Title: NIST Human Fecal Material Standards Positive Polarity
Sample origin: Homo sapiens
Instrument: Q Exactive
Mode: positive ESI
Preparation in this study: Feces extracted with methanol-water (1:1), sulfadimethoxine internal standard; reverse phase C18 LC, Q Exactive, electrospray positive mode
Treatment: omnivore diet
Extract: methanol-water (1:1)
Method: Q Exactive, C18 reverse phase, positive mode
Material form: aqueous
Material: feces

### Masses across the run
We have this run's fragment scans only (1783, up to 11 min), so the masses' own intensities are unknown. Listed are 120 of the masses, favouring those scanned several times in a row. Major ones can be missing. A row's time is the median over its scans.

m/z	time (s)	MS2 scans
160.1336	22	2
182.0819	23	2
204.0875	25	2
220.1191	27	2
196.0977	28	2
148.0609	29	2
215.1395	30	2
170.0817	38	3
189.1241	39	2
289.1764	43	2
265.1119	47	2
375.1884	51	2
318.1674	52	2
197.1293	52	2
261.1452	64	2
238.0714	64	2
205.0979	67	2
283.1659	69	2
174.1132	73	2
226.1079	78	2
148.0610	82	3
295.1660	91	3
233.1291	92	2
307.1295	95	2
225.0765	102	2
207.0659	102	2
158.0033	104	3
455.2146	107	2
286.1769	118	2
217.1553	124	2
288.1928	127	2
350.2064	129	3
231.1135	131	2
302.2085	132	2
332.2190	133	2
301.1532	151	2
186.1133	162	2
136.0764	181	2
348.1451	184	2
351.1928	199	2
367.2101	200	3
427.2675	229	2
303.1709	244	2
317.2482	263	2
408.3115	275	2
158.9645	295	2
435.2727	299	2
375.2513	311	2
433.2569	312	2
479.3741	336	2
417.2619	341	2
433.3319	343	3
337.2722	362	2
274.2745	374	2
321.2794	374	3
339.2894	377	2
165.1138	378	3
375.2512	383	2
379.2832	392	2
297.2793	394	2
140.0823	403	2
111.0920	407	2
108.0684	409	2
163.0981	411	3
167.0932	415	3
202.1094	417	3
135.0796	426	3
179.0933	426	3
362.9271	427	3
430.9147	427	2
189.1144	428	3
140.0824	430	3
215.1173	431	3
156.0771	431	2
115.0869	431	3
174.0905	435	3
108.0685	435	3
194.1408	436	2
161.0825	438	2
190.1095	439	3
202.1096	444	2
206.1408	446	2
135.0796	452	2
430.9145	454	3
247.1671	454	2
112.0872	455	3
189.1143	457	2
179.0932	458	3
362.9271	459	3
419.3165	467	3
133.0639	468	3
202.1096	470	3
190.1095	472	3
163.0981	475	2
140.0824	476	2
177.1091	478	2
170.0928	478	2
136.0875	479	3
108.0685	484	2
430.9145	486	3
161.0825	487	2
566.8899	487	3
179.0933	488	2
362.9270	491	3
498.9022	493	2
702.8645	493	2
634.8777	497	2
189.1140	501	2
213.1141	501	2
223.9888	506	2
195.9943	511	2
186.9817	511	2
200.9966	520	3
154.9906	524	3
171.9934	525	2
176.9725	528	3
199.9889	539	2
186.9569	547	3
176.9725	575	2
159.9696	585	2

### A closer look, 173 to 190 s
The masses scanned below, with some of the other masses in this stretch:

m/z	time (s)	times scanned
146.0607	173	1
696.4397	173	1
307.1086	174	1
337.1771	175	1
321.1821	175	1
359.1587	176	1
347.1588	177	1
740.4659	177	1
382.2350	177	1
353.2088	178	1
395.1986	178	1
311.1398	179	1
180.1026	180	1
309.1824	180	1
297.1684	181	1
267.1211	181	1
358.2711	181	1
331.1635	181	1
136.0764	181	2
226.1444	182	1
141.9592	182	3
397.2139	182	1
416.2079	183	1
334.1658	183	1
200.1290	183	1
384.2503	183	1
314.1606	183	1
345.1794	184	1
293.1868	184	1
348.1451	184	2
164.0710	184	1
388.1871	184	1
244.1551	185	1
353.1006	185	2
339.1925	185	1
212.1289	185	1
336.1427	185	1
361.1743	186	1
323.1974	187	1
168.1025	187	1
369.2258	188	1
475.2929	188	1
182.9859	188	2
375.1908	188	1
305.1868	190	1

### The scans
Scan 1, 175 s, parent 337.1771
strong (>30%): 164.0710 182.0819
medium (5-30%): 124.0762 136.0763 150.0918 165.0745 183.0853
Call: C17H25N2O5+; most likely C17H24N2O5 as [M+H]+. No structure assigned. This scan alone may not settle the call. Estimated probability 0.73.
Peaks:
- m/z 182.0819 C9H12NO3+ loss of C8H13NO2
- m/z 164.0710 C9H10NO2+ loss of C8H15NO3
- m/z 150.0918 C9H12NO+ loss of C8H13NO4
- m/z 136.0763 C8H10NO+
- m/z 124.0762 C7H10NO+

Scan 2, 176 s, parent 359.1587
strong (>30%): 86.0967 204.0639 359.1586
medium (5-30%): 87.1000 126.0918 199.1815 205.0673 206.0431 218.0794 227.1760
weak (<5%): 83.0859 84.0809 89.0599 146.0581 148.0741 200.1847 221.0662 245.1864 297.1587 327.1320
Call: Comes out with scan 1, and together they fit one molecule, C17H24N2O5, as [M+H]+ there and [M+Na]+ here. The ion is then C17H24N2NaO5+.
Peaks:
- m/z 359.1586 C17H24N2NaO5+ precursor
- m/z 327.1320 C16H20N2NaO4+ loss of CH4O
- m/z 297.1587 C16H22N2NaO2+ loss of CH2O3
- m/z 218.0794 C10H13NNaO3+ loss of C7H11NO2
- m/z 206.0431 C8H9NNaO4+ loss of C9H15NO
- m/z 204.0639 C9H11NNaO3+ loss of C8H13NO2
- m/z 148.0741 C7H11NNaO+
- m/z 146.0581 C7H9NNaO+
- m/z 126.0918 C7H12NO+
- m/z 86.0967 C5H12N+
- m/z 84.0809 C5H10N+
- m/z 83.0859 C6H11+

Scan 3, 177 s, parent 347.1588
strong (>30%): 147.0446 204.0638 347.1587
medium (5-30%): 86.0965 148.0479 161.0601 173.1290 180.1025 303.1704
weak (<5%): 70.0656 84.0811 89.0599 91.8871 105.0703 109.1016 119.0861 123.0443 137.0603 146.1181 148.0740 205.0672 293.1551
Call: Losses from the precursor: CO2 to 303.1704. Low-mass fragments fit 173.1290 C8H17N2O2+, 146.1181 C7H16NO2+, 137.0603 C8H9O2+, 123.0443 C7H7O2+, 119.0861 C9H11+, 109.1016 C8H13+, 105.0703 C8H9+, 89.0599 C4H9O2+, 86.0965 C5H12N+, 84.0811 C5H10N+, 70.0656 C4H8N+. Possible markers: 86.0965 (leucine or isoleucine immonium).

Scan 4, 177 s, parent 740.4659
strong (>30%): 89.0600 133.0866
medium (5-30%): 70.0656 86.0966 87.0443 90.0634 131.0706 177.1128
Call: Likely HO-PEG16-OH, OCCOCCOCCOCCOCCOCCOCCOCCOCCOCCOCCOCCOCCOCCOCCOCCO (C32H66O17, [M+NH4]+). Estimated probability 0.82. Likely class: Organooxygen compounds.
Chance of each structure for C32H66O17 [M+NH4]+:
- HO-PEG16-OH, OCCOCCOCCOCCOCCOCCOCCOCCOCCOCCOCCOCCOCCOCCOCCOCCO: 0.82
- none of these: 0.18
Peaks:
- m/z 177.1128 C8H17O4+
- m/z 133.0866 C6H13O3+
- m/z 131.0706 C6H11O3+
- m/z 89.0600 C4H9O2+
- m/z 87.0443 C4H7O2+

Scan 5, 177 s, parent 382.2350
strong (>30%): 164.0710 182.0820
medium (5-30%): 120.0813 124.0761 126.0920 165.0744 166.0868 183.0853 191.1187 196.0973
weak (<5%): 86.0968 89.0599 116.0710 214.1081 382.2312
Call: Ion formula probably C19H32N3O5+. This scan alone may not settle the call. Estimated probability 0.75.
Peaks:
- m/z 382.2312 C19H32N3O5+ precursor
- m/z 214.1081 C10H16NO4+ loss of C9H16N2O
- m/z 196.0973 C10H14NO3+ loss of C9H18N2O2
- m/z 191.1187 C11H15N2O+ loss of C8H17NO4
- m/z 182.0820 C9H12NO3+
- m/z 166.0868 C9H12NO2+
- m/z 164.0710 C9H10NO2+
- m/z 126.0920 C7H12NO+
- m/z 124.0761 C7H10NO+
- m/z 120.0813 C8H10N+
- m/z 116.0710 C5H10NO2+
- m/z 86.0968 C5H12N+

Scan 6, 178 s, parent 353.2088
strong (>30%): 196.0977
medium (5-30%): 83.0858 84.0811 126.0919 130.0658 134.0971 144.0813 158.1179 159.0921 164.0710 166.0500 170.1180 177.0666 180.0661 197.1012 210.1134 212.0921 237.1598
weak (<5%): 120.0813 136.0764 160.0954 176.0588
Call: Candidate ion formulas, none certain: C18H29N2O5+ 0.79. If right, neutral C18H28N2O5, [M+H]+. If C18H29N2O5+: fragment formulas: 237.1598 C13H21N2O2+, 212.0921 C10H14NO4+, 210.1134 C11H16NO3+, 196.0977 C10H14NO3+, 180.0661 C9H10NO3+, 177.0666 C9H9N2O2+, 170.1180 C9H16NO2+, 166.0500 C8H8NO3+, 164.0710 C9H10NO2+, 159.0921 C10H11N2+, 158.1179 C8H16NO2+, 144.0813 C10H10N+, 136.0764 C8H10NO+, 134.0971 C9H12N+, 130.0658 C9H8N+, 126.0919 C7H12NO+, 120.0813 C8H10N+, 84.0811 C5H10N+, 83.0858 C6H11+.

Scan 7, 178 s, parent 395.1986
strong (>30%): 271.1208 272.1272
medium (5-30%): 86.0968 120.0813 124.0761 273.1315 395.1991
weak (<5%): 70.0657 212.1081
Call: Ion formula probably C23H27N2O4+. Estimated probability 0.81.
Peaks:
- m/z 395.1991 C23H27N2O4+ precursor
- m/z 271.1208 C16H17NO3+•
- m/z 212.1081 C14H14NO+ loss of C9H13NO3
- m/z 124.0761 C7H10NO+
- m/z 120.0813 C8H10N+
- m/z 86.0968 C5H12N+
- m/z 70.0657 C4H8N+

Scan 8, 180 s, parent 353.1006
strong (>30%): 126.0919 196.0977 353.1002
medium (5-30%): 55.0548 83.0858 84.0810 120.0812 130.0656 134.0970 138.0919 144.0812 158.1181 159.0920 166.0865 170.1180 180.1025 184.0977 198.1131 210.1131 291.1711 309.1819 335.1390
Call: The ion is C18H18NaO6+. Another ion of the same compound would help confirm this. Much of the strong signal is not assigned to this ion.

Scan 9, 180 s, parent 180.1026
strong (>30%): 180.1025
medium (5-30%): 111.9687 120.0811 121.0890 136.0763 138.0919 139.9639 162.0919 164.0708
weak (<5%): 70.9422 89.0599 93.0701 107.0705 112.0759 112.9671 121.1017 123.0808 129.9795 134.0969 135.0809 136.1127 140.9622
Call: The ion is C10H14NO2+. Estimated probability 1.00.
Peaks:
- m/z 180.1025 C10H14NO2+ precursor
- m/z 164.0708 C9H10NO2+ loss of CH4
- m/z 162.0919 C10H12NO+ loss of H2O
- m/z 138.0919 C8H12NO+ loss of C2H2O
- m/z 136.1127 C9H14N+ loss of CO2
- m/z 136.0763 C8H10NO+ loss of C2H4O
- m/z 135.0809 C9H11O+ loss of CH3NO
- m/z 134.0969 C9H12N+ loss of CH2O2
- m/z 123.0808 C8H11O+ loss of C2H3NO
- m/z 121.1017 C9H13+ loss of CHNO2
- m/z 121.0890 C8H11N+•
- m/z 120.0811 C8H10N+ loss of C2H4O2
- m/z 112.0759 C6H10NO+ loss of C4H4O
- m/z 93.0701 C7H9+ loss of C3H5NO2

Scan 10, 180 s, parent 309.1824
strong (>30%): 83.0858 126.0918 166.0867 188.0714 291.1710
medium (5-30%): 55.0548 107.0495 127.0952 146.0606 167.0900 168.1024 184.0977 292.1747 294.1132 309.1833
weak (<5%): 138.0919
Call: Ion formula probably C16H25N2O4+. Another ion of the same compound would help confirm this. Estimated probability 0.54.
Peaks:
- m/z 309.1833 C16H25N2O4+ precursor
- m/z 291.1710 C16H23N2O3+ loss of H2O
- m/z 184.0977 C9H14NO3+ loss of C7H11NO
- m/z 168.1024 C9H14NO2+ loss of C7H11NO2
- m/z 166.0867 C9H12NO2+ loss of C7H13NO2
- m/z 146.0606 C9H8NO+ loss of C7H17NO3
- m/z 138.0919 C8H12NO+ loss of C8H13NO3
- m/z 126.0918 C7H12NO+ loss of C9H13NO3
- m/z 107.0495 C7H7O+
- m/z 83.0858 C6H11+
- m/z 55.0548 C4H7+

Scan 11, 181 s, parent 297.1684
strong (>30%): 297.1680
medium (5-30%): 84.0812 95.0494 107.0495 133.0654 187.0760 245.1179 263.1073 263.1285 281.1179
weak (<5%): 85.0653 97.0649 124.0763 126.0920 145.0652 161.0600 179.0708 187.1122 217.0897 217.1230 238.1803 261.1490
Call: Low-mass fragments fit 126.0920 C7H12NO+, 124.0763 C7H10NO+, 107.0495 C7H7O+, 97.0649 C6H9O+, 95.0494 C6H7O+, 85.0653 C5H9O+, 84.0812 C5H10N+. Possible markers: 84.0812 (lysine or pipecolate immonium).

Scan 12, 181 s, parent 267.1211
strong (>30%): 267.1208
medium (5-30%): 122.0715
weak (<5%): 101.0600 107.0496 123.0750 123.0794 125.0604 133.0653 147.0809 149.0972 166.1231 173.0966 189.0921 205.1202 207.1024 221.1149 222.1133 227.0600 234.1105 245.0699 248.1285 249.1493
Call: Losses from the precursor: CH2O2 to 221.1149. Low-mass fragments fit 125.0604 C7H9O2+, 122.0715 C6H8N3+, 101.0600 C5H9O2+.

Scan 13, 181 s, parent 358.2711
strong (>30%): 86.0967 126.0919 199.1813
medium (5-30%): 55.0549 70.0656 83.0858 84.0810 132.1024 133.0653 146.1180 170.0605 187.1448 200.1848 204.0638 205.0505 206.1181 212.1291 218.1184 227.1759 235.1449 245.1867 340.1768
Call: [M+H]+ of C18H35N3O4; a weak lead is Leu-Leu-Ile, CCC(C)C(NC(=O)C(CC(C)C)NC(=O)C(N)CC(C)C)C(=O)O or something close to it. Estimated probability 0.51.
Peaks:
- m/z 245.1867 C12H25N2O3+ loss of C6H11NO
- m/z 227.1759 C12H23N2O2+ loss of C6H13NO2
- m/z 212.1291 C11H18NO3+ loss of C7H18N2O
- m/z 199.1813 C11H23N2O+ loss of C7H13NO3
- m/z 187.1448 C9H19N2O2+ loss of C9H17NO2
- m/z 170.0605 C11H8NO+
- m/z 146.1180 C7H16NO2+
- m/z 133.0653 C9H9O+
- m/z 132.1024 C6H14NO2+
- m/z 126.0919 C7H12NO+
- m/z 86.0967 C5H12N+
- m/z 84.0810 C5H10N+
- m/z 83.0858 C6H11+
- m/z 70.0656 C4H8N+
- m/z 55.0549 C4H7+

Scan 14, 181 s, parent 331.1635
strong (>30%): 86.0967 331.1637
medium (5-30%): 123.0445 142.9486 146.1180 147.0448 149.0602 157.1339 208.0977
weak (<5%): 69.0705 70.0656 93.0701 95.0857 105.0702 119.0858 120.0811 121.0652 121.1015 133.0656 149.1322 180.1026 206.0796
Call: Ion formula probably C16H24N2NaO4+. This scan alone may not settle the call. Estimated probability 0.75.
Peaks:
- m/z 331.1637 C16H24N2NaO4+ precursor
- m/z 208.0977 C11H14NO3+ loss of C5H10NNaO
- m/z 206.0796 C9H13NNaO3+ loss of C7H11NO
- m/z 180.1026 C10H14NO2+ loss of C6H10NNaO2
- m/z 157.1339 C8H17N2O+ loss of C8H7NaO3
- m/z 149.1322 C11H17+ loss of C5H7N2NaO4
- m/z 149.0602 C9H9O2+ loss of C7H15N2NaO2
- m/z 147.0448 C9H7O2+ loss of C7H17N2NaO2
- m/z 146.1180 C7H16NO2+ loss of C9H8NNaO2
- m/z 133.0656 C9H9O+ loss of C7H15N2NaO3
- m/z 123.0445 C7H7O2+
- m/z 121.1015 C9H13+
- m/z 121.0652 C8H9O+
- m/z 120.0811 C8H10N+
- m/z 119.0858 C9H11+
- m/z 105.0702 C8H9+
- m/z 95.0857 C7H11+
- m/z 93.0701 C7H9+
- m/z 86.0967 C5H12N+
- m/z 70.0656 C4H8N+
- m/z 69.0705 C5H9+

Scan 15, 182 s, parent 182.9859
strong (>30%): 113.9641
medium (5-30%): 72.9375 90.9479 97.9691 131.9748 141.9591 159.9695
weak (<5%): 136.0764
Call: Likely inorganic or metal-containing ion. Estimated probability 0.80.

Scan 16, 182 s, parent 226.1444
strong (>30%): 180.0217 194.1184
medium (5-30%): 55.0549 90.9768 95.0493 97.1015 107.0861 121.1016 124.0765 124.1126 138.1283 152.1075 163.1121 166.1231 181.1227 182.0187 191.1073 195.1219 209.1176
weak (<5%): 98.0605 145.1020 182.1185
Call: C12H20NO3+; most likely C12H19NO3 as [M+H]+. No structure assigned. Estimated probability 0.87.
Peaks:
- m/z 209.1176 C12H17O3+ loss of NH3
- m/z 194.1184 C11H16NO2+ loss of CH4O
- m/z 191.1073 C12H15O2+ loss of H2O + NH3
- m/z 182.1185 C10H16NO2+ loss of C2H4O
- m/z 181.1227 C11H17O2+ loss of CH3NO
- m/z 166.1231 C10H16NO+ loss of C2H4O2
- m/z 163.1121 C11H15O+ loss of CH5NO2
- m/z 152.1075 C9H14NO+ loss of C3H6O2
- m/z 145.1020 C11H13+
- m/z 138.1283 C9H16N+ loss of C3H4O3
- m/z 124.1126 C8H14N+ loss of C4H6O3
- m/z 124.0765 C7H10NO+ loss of C5H10O2
- m/z 121.1016 C9H13+ loss of C3H7NO3
- m/z 107.0861 C8H11+ loss of C4H9NO3
- m/z 98.0605 C5H8NO+ loss of C7H12O2
- m/z 97.1015 C7H13+ loss of C5H7NO3
- m/z 95.0493 C6H7O+ loss of C6H13NO2
- m/z 55.0549 C4H7+ loss of C8H13NO3

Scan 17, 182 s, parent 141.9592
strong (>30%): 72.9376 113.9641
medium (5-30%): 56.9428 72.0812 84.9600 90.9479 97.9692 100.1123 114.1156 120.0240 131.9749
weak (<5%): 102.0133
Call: Likely inorganic or metal-containing ion. Estimated probability 0.80.

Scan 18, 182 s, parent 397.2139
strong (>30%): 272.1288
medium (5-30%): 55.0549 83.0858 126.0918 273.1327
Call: Ion formula probably C23H29N2O4+. Estimated probability 0.67.
Peaks:
- m/z 272.1288 C16H18NO3+ loss of C7H11NO
- m/z 126.0918 C7H12NO+
- m/z 83.0858 C6H11+
- m/z 55.0549 C4H7+

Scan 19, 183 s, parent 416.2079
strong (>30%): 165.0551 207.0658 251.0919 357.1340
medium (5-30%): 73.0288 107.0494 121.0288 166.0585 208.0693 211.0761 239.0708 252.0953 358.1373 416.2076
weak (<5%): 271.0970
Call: Ion formula probably C23H30NO6+. Estimated probability 0.55.
Peaks:
- m/z 416.2076 C23H30NO6+ precursor
- m/z 357.1340 C20H21O6+ loss of C3H9N
- m/z 271.0970 C16H15O4+ loss of C7H15NO2
- m/z 251.0919 C13H15O5+ loss of C10H15NO
- m/z 239.0708 C15H11O3+ loss of C8H19NO3
- m/z 211.0761 C14H11O2+
- m/z 207.0658 C11H11O4+
- m/z 165.0551 C9H9O3+
- m/z 121.0288 C7H5O2+
- m/z 107.0494 C7H7O+
- m/z 73.0288 C3H5O2+

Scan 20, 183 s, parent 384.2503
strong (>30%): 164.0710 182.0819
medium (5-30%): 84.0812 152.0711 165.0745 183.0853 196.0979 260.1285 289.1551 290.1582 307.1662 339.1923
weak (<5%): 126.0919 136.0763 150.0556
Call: Ion formula probably C19H34N3O5+. Estimated probability 0.77.
Peaks:
- m/z 339.1923 C17H27N2O5+ loss of C2H7N
- m/z 307.1662 C16H23N2O4+
- m/z 289.1551 C16H21N2O3+
- m/z 196.0979 C10H14NO3+ loss of C9H20N2O2
- m/z 182.0819 C9H12NO3+
- m/z 164.0710 C9H10NO2+
- m/z 152.0711 C8H10NO2+
- m/z 150.0556 C8H8NO2+
- m/z 136.0763 C8H10NO+
- m/z 126.0919 C7H12NO+
- m/z 84.0812 C5H10N+

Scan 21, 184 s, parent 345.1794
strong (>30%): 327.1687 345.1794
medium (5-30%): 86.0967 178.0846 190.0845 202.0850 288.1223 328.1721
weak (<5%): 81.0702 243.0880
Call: Losses from the precursor: H2O to 327.1687. Low-mass fragments fit 86.0967 C5H12N+. Candidate ion formulas, none certain: C17H26N2NaO4+ 0.27.

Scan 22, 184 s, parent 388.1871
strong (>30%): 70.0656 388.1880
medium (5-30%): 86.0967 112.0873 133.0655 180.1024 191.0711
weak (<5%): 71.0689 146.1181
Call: Candidate ion formulas, none certain: C20H26N3O5+ 0.50. If right, neutral C20H25N3O5, [M+H]+. If C20H26N3O5+: peaks explained: 191.0711 C11H11O3+, 180.1024 C10H14NO2+, 146.1181 C7H16NO2+, 133.0655 C9H9O+, 112.0873 C5H10N3+, 86.0967 C5H12N+, 70.0656 C4H8N+.

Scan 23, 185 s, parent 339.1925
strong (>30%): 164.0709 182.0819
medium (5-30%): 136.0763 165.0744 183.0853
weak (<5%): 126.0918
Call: Candidate ion formulas, none certain: C17H27N2O5+ 0.73. If C17H27N2O5+: fragment formulas: 182.0819 C9H12NO3+, 164.0709 C9H10NO2+, 136.0763 C8H10NO+, 126.0918 C7H12NO+.

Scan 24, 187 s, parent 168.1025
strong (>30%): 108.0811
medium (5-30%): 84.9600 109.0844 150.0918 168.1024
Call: C9H14NO2+; most likely C9H13NO2 as [M+H]+. No structure assigned. Estimated probability 0.89.
Peaks:
- m/z 168.1024 C9H14NO2+ precursor
- m/z 150.0918 C9H12NO+ loss of H2O
- m/z 108.0811 C7H10N+ loss of C2H4O2

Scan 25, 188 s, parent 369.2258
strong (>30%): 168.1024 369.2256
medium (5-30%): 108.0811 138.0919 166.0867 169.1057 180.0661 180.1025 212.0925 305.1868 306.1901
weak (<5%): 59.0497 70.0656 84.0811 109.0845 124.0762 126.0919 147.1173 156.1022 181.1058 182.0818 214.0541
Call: Ion formula probably C18H34NaO6+. Another ion of the same compound would help confirm this. Much of the strong signal is not assigned to this ion.

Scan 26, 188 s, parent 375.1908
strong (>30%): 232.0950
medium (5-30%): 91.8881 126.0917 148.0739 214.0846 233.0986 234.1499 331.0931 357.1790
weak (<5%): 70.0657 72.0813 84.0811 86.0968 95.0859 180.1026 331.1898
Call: Ion formula probably C20H27N2O5+.

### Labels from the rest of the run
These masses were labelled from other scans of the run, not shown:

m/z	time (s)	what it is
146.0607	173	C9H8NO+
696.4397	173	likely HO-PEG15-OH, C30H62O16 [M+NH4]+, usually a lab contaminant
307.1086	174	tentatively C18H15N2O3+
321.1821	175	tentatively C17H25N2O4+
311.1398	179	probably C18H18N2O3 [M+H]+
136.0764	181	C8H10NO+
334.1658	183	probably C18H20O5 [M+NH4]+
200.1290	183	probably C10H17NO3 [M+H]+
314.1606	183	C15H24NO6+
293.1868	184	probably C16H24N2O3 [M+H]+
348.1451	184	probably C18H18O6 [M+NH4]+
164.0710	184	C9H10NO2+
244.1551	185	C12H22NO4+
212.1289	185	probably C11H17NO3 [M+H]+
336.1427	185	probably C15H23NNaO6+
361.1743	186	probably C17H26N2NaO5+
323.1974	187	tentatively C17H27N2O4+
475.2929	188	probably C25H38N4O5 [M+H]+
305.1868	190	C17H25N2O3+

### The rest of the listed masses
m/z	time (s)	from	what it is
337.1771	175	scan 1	probably C17H24N2O5 [M+H]+
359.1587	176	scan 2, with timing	probably [M+Na]+ of the molecule that gives 337.1771 (C17H24N2O5)
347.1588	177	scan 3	unassigned
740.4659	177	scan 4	likely HO-PEG16-OH, C32H66O17 [M+NH4]+, usually a lab contaminant
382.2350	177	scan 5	tentatively C19H32N3O5+
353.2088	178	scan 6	unassigned
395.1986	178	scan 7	tentatively C23H27N2O4+
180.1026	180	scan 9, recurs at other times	C10H14NO2+ (perhaps background, or a peak's tail)
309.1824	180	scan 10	tentatively C16H25N2O4+
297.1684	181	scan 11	unassigned
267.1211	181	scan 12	unassigned
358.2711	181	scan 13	tentatively Leu-Leu-Ile or an isomer, C18H35N3O4 [M+H]+
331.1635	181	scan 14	tentatively C16H24N2NaO4+
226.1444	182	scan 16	probably C12H19NO3 [M+H]+
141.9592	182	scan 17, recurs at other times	probably an inorganic or metal-containing ion (perhaps background, or a peak's tail)
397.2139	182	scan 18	tentatively C23H29N2O4+
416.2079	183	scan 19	tentatively C23H30NO6+
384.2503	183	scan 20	tentatively C19H34N3O5+
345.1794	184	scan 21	unassigned
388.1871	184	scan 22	unassigned
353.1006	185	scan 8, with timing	probably [M+Na]+ of the molecule that gives 348.1451 (C18H18O6)
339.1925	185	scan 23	unassigned
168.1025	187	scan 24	probably C9H13NO2 [M+H]+
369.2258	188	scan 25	tentatively C18H34NaO6+ (the spectrum may be mixed)
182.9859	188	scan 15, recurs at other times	probably an inorganic or metal-containing ion (perhaps background, or a peak's tail)
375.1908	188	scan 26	tentatively C20H27N2O5+

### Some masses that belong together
- At 175 s, 2 masses probably come from one molecule, C17H24N2O5: 337.1771 [M+H]+ and 359.1587 [M+Na]+.
- At 184 s, 2 masses probably come from one molecule, C18H18O6: 348.1451 [M+NH4]+ and 353.1006 [M+Na]+.